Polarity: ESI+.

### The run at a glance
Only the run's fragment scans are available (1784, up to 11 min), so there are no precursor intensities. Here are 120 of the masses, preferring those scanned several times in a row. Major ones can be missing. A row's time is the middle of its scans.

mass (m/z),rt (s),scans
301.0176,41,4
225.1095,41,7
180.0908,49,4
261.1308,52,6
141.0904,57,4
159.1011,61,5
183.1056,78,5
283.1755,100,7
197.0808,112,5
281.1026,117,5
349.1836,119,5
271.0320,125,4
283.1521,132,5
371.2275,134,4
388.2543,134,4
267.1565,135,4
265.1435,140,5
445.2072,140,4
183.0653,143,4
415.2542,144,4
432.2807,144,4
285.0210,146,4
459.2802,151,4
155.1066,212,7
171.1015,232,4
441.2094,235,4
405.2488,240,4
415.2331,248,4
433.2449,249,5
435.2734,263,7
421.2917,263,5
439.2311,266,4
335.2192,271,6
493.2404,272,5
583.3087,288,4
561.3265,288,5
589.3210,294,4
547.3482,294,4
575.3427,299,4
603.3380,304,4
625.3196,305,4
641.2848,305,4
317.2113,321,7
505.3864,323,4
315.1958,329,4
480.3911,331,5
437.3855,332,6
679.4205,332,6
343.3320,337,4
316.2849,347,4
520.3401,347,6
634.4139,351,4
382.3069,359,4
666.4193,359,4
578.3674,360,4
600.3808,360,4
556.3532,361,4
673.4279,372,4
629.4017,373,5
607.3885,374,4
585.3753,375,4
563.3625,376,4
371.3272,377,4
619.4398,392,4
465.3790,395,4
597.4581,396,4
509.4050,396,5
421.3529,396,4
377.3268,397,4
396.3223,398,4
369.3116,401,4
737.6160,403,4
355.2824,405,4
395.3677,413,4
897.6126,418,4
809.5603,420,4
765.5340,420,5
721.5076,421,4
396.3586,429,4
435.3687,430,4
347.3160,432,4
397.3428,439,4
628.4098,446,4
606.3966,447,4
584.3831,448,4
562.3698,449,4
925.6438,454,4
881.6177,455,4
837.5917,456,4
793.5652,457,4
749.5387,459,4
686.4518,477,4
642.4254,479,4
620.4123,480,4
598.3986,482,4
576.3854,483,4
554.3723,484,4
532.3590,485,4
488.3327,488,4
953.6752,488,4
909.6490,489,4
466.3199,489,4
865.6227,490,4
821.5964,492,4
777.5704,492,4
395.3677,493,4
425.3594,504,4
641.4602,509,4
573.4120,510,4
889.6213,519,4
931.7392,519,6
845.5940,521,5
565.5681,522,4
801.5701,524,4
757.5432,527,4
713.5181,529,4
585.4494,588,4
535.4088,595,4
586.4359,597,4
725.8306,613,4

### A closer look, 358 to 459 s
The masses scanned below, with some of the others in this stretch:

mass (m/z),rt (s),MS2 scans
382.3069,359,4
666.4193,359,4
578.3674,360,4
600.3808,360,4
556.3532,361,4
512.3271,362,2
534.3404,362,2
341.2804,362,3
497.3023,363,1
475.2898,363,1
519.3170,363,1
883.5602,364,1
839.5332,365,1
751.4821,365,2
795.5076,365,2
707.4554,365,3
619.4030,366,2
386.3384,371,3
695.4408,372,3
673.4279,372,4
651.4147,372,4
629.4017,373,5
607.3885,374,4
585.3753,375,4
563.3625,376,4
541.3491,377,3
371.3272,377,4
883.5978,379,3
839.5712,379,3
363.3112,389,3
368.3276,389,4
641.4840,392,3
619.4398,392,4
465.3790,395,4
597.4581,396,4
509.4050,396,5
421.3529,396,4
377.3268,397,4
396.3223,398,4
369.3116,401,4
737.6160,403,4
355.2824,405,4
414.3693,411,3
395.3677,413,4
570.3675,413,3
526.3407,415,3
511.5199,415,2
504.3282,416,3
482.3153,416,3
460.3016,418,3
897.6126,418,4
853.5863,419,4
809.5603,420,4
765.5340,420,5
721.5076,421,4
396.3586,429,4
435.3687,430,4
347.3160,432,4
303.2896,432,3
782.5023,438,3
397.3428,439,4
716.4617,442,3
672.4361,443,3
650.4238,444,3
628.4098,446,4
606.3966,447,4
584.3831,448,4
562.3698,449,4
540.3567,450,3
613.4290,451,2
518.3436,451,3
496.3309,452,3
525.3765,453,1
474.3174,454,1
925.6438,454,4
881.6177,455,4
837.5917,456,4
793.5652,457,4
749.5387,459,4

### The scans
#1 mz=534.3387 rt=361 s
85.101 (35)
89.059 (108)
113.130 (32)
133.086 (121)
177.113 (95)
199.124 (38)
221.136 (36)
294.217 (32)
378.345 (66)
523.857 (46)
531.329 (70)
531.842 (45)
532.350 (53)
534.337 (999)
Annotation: Fragments with one fitting formula: 89.059 C4H9O2+, 85.101 C6H13+. Commonly read as 89.059 (polyethylene glycol unit), though other structures fit.

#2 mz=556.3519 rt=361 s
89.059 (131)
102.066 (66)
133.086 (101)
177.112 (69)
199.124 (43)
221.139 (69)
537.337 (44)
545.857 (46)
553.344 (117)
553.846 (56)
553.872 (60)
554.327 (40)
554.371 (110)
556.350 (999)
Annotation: Fragments with one fitting formula: 102.066 C3H8N3O+, 89.059 C4H9O2+. Commonly read as 89.059 (polyethylene glycol unit), though other structures fit.

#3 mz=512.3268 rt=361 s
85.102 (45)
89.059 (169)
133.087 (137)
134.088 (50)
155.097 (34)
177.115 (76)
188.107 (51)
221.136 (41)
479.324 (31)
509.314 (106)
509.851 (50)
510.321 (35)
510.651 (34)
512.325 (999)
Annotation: No annotation.

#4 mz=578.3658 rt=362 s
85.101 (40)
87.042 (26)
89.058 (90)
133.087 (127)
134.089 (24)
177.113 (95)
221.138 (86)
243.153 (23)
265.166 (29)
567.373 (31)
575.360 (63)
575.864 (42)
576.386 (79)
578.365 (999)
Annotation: Fragments with one fitting formula: 85.101 C6H13+.

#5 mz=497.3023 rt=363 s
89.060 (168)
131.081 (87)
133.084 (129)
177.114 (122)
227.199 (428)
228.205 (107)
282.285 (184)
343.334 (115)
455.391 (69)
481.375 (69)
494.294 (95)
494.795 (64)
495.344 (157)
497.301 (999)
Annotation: Fragments with one fitting formula: 131.081 C5H11N2O2+, 89.060 C4H9O2+. Commonly read as 89.060 (polyethylene glycol unit), though other structures fit.

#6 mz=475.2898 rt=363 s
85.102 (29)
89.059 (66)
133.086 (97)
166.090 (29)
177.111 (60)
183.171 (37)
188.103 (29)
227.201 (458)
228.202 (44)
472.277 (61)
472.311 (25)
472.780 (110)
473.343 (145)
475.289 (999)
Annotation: Fragments with one fitting formula: 89.059 C4H9O2+, 85.102 C6H13+.

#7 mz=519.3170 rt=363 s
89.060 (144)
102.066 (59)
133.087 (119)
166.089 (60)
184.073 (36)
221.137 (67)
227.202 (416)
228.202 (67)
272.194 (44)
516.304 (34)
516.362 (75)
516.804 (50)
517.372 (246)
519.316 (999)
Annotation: Fragments with one fitting formula: 102.066 C3H8N3O+, 89.060 C4H9O2+. Commonly read as 89.060 (polyethylene glycol unit), though other structures fit.

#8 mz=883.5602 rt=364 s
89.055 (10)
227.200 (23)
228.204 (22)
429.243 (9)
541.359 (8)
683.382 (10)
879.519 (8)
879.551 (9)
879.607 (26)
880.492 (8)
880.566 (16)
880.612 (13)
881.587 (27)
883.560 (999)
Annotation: Tentative composition C42H84NaO17+. This ion alone may not settle the call.

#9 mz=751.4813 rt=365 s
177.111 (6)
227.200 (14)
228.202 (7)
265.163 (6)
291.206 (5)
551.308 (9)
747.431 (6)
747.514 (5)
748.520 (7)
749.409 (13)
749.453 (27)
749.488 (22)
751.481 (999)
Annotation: Tentative composition C36H72NaO14+. A better scan would help confirm this.

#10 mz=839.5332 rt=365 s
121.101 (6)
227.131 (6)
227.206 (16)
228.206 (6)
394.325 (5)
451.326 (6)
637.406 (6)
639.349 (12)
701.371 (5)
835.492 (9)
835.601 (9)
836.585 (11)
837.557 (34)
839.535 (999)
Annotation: Tentative composition C40H80NaO16+. This ion alone may not settle the call.

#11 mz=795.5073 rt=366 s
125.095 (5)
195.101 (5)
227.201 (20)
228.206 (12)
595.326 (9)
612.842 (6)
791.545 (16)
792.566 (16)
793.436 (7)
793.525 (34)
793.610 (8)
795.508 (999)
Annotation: Composition C38H76NaO15+; not identified further. This ion alone may not settle the call.

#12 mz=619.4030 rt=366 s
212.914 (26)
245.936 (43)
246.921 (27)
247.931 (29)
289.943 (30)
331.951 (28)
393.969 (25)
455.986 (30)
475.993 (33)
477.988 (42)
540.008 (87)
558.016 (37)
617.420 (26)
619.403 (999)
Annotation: Tentative composition C30H60NaO11+. A better scan would help confirm this.

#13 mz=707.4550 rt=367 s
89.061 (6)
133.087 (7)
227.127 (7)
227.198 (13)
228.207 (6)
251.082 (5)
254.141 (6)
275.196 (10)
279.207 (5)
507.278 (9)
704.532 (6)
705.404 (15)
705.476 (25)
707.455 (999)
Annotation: Tentative composition C34H68NaO13+. A better scan would help confirm this.

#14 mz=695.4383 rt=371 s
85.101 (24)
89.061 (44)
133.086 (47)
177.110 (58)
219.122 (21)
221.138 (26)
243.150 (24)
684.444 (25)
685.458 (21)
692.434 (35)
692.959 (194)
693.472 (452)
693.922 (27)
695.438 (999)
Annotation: Fragments with one fitting formula: 85.101 C6H13+.

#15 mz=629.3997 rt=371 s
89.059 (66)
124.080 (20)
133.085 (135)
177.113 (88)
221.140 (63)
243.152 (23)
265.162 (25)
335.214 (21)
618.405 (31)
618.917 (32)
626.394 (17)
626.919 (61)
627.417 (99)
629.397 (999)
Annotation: Fragments with one fitting formula: 89.059 C4H9O2+. Commonly read as 89.059 (polyethylene glycol unit), though other structures fit.

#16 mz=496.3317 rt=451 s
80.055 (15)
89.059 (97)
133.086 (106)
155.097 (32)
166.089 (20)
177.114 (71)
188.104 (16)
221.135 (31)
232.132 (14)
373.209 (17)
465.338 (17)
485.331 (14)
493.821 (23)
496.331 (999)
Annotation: Fragments with one fitting formula: 89.059 C4H9O2+. Commonly read as 89.059 (polyethylene glycol unit), though other structures fit.

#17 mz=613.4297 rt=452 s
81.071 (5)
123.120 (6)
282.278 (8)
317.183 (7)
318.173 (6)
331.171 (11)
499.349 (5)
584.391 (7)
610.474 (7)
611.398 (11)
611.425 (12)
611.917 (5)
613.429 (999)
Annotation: Tentative composition C32H62NaO9+. A better scan would help confirm this.

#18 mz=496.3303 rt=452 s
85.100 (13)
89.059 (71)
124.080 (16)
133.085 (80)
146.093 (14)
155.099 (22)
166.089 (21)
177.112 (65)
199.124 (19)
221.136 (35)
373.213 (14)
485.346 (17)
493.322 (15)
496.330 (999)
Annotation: Fragments with one fitting formula: 89.059 C4H9O2+. Commonly read as 89.059 (polyethylene glycol unit), though other structures fit.

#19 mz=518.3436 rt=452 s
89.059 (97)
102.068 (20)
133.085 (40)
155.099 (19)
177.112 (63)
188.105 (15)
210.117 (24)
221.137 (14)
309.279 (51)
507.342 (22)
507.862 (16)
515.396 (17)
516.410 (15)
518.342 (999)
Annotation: Fragments with one fitting formula: 89.059 C4H9O2+. Commonly read as 89.059 (polyethylene glycol unit), though other structures fit.

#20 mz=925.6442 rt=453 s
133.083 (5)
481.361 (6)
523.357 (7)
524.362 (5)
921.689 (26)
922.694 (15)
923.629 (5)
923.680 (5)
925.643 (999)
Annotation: Tentative composition C46H94NaO16+. This ion alone may not settle the call.

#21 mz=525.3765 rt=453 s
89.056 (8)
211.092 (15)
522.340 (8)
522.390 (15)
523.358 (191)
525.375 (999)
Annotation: Composition C28H54NaO7+; not identified further. A better scan would help confirm this.

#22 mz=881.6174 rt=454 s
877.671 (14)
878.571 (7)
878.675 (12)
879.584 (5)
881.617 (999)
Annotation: Tentative composition C44H90NaO15+. This ion alone may not settle the call.

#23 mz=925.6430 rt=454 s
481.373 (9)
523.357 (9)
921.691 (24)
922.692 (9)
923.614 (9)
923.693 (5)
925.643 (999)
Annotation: Tentative composition C46H94NaO16+. This ion alone may not settle the call.

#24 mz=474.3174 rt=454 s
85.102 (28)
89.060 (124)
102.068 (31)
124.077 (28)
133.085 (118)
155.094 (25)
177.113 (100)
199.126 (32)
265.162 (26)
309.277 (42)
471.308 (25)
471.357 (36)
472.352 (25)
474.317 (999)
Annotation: Fragments with one fitting formula: 89.060 C4H9O2+, 85.102 C6H13+. Commonly read as 89.060 (polyethylene glycol unit), though other structures fit.

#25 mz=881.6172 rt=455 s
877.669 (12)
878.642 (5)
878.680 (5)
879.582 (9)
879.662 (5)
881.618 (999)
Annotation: Tentative composition C44H90NaO15+. This ion alone may not settle the call.

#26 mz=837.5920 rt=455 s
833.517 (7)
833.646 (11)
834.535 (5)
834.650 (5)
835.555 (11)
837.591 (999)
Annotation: Tentative composition C42H86NaO14+. This ion alone may not settle the call.

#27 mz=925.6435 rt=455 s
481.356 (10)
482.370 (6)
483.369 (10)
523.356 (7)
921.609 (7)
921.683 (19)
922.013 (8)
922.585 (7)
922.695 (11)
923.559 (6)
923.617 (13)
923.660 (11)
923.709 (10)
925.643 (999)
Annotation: Tentative composition C46H94NaO16+. This ion alone may not settle the call.

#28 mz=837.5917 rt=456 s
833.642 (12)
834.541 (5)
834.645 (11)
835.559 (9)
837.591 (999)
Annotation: Tentative composition C42H86NaO14+. This ion alone may not settle the call.

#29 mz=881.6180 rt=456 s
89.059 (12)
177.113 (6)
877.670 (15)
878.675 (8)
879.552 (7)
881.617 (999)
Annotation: Tentative composition C44H90NaO15+. This ion alone may not settle the call.

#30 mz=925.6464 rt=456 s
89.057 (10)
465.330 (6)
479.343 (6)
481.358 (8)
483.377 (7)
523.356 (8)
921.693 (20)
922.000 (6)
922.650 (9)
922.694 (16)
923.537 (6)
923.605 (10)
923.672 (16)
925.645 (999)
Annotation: Tentative composition C46H94NaO16+. This ion alone may not settle the call.

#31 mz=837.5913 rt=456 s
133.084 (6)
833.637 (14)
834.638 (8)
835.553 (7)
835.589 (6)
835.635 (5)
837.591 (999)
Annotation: Tentative composition C42H86NaO14+. This ion alone may not settle the call.

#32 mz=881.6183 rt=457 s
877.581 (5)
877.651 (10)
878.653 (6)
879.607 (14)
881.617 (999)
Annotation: Tentative composition C44H90NaO15+. This ion alone may not settle the call.

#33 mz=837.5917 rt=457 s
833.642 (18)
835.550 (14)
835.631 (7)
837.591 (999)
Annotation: Tentative composition C42H86NaO14+. This ion alone may not settle the call.

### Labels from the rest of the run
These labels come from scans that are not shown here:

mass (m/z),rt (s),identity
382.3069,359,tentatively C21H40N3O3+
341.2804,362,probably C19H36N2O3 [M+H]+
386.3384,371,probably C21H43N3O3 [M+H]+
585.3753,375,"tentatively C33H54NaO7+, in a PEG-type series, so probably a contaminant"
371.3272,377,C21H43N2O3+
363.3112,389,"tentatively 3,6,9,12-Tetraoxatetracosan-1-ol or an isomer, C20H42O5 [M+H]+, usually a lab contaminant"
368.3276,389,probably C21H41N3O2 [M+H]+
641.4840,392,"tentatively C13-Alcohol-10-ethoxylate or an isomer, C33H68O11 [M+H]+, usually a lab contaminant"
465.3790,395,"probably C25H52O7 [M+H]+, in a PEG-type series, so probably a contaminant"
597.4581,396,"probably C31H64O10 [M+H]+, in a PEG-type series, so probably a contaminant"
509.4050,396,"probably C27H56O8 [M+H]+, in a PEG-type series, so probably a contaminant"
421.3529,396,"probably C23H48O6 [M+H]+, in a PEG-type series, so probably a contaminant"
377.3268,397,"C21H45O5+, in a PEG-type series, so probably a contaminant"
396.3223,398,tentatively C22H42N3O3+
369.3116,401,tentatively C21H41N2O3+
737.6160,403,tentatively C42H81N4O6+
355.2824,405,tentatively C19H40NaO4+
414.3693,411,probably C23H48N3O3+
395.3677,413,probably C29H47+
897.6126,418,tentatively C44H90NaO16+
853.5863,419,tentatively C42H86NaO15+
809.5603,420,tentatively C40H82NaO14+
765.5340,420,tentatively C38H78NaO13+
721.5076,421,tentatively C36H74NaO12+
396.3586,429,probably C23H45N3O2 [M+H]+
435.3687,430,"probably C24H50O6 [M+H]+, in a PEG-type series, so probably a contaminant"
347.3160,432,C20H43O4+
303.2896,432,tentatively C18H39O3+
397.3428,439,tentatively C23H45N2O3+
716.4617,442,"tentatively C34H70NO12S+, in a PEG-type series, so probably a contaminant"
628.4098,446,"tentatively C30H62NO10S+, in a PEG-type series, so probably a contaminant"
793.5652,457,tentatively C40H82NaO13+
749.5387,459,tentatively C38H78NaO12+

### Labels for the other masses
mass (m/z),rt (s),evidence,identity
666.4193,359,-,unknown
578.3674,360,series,"likely a PEG-type polymer or detergent, in a series 44.026 Da apart in neutral mass"
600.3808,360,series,"likely a PEG-type polymer or detergent, in a series 44.026 Da apart in neutral mass"
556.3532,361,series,"likely a PEG-type polymer or detergent, in a series 44.026 Da apart in neutral mass"
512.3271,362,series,"likely a PEG-type polymer or detergent, in a series 44.026 Da apart in neutral mass"
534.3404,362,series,"likely a PEG-type polymer or detergent, in a series 44.026 Da apart in neutral mass"
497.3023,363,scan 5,unknown
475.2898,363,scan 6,unknown
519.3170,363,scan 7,unknown
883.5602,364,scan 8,"tentatively C42H84NaO17+, in a PEG-type series, so probably a contaminant"
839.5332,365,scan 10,"tentatively C40H80NaO16+, in a PEG-type series, so probably a contaminant"
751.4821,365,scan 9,"tentatively C36H72NaO14+, in a PEG-type series, so probably a contaminant"
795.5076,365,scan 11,"probably C38H76NaO15+, in a PEG-type series, so probably a contaminant"
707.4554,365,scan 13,"tentatively C34H68NaO13+, in a PEG-type series, so probably a contaminant"
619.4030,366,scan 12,tentatively C30H60NaO11+
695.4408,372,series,"likely a PEG-type polymer or detergent, in a series 44.026 Da apart in neutral mass"
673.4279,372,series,"likely a PEG-type polymer or detergent, in a series 44.026 Da apart in neutral mass"
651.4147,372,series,"likely a PEG-type polymer or detergent, in a series 44.026 Da apart in neutral mass"
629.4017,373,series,"likely a PEG-type polymer or detergent, in a series 44.026 Da apart in neutral mass"
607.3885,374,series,"likely a PEG-type polymer or detergent, in a series 44.026 Da apart in neutral mass"
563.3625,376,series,"likely a PEG-type polymer or detergent, in a series 44.026 Da apart in neutral mass"
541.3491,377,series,"likely a PEG-type polymer or detergent, in a series 44.026 Da apart in neutral mass"
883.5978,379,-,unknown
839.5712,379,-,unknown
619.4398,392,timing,"probably [M+Na]+ of the molecule that gives 597.4581 (C31H64O10), in a PEG-type series, so probably a contaminant"
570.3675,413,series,"likely a PEG-type polymer or detergent, in a series 44.026 Da apart in neutral mass"
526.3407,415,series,"likely a PEG-type polymer or detergent, in a series 44.026 Da apart in neutral mass"
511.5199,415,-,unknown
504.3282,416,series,"likely a PEG-type polymer or detergent, in a series 44.026 Da apart in neutral mass"
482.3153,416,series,"likely a PEG-type polymer or detergent, in a series 44.026 Da apart in neutral mass"
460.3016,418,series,"likely a PEG-type polymer or detergent, in a series 44.026 Da apart in neutral mass"
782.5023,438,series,"likely a PEG-type polymer or detergent, in a series 44.026 Da apart in neutral mass"
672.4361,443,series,"likely a PEG-type polymer or detergent, in a series 44.026 Da apart in neutral mass"
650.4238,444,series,"likely a PEG-type polymer or detergent, in a series 44.026 Da apart in neutral mass"
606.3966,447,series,"likely a PEG-type polymer or detergent, in a series 44.026 Da apart in neutral mass"
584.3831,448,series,"likely a PEG-type polymer or detergent, in a series 44.026 Da apart in neutral mass"
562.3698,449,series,"likely a PEG-type polymer or detergent, in a series 44.026 Da apart in neutral mass"
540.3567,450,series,"likely a PEG-type polymer or detergent, in a series 44.026 Da apart in neutral mass"
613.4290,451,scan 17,tentatively C32H62NaO9+
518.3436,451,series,"likely a PEG-type polymer or detergent, in a series 44.026 Da apart in neutral mass"
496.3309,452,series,"likely a PEG-type polymer or detergent, in a series 44.026 Da apart in neutral mass"
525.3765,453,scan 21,probably C28H54NaO7+
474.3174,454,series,"likely a PEG-type polymer or detergent, in a series 44.026 Da apart in neutral mass"
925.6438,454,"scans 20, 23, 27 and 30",tentatively C46H94NaO16+
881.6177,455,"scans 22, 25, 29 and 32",tentatively C44H90NaO15+
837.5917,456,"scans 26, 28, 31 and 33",tentatively C42H86NaO14+

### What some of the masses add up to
- At 396 s, 2 masses probably come from one molecule, C31H64O10, in a PEG-type series, so probably a contaminant: 597.4581 [M+H]+ and 619.4398 [M+Na]+.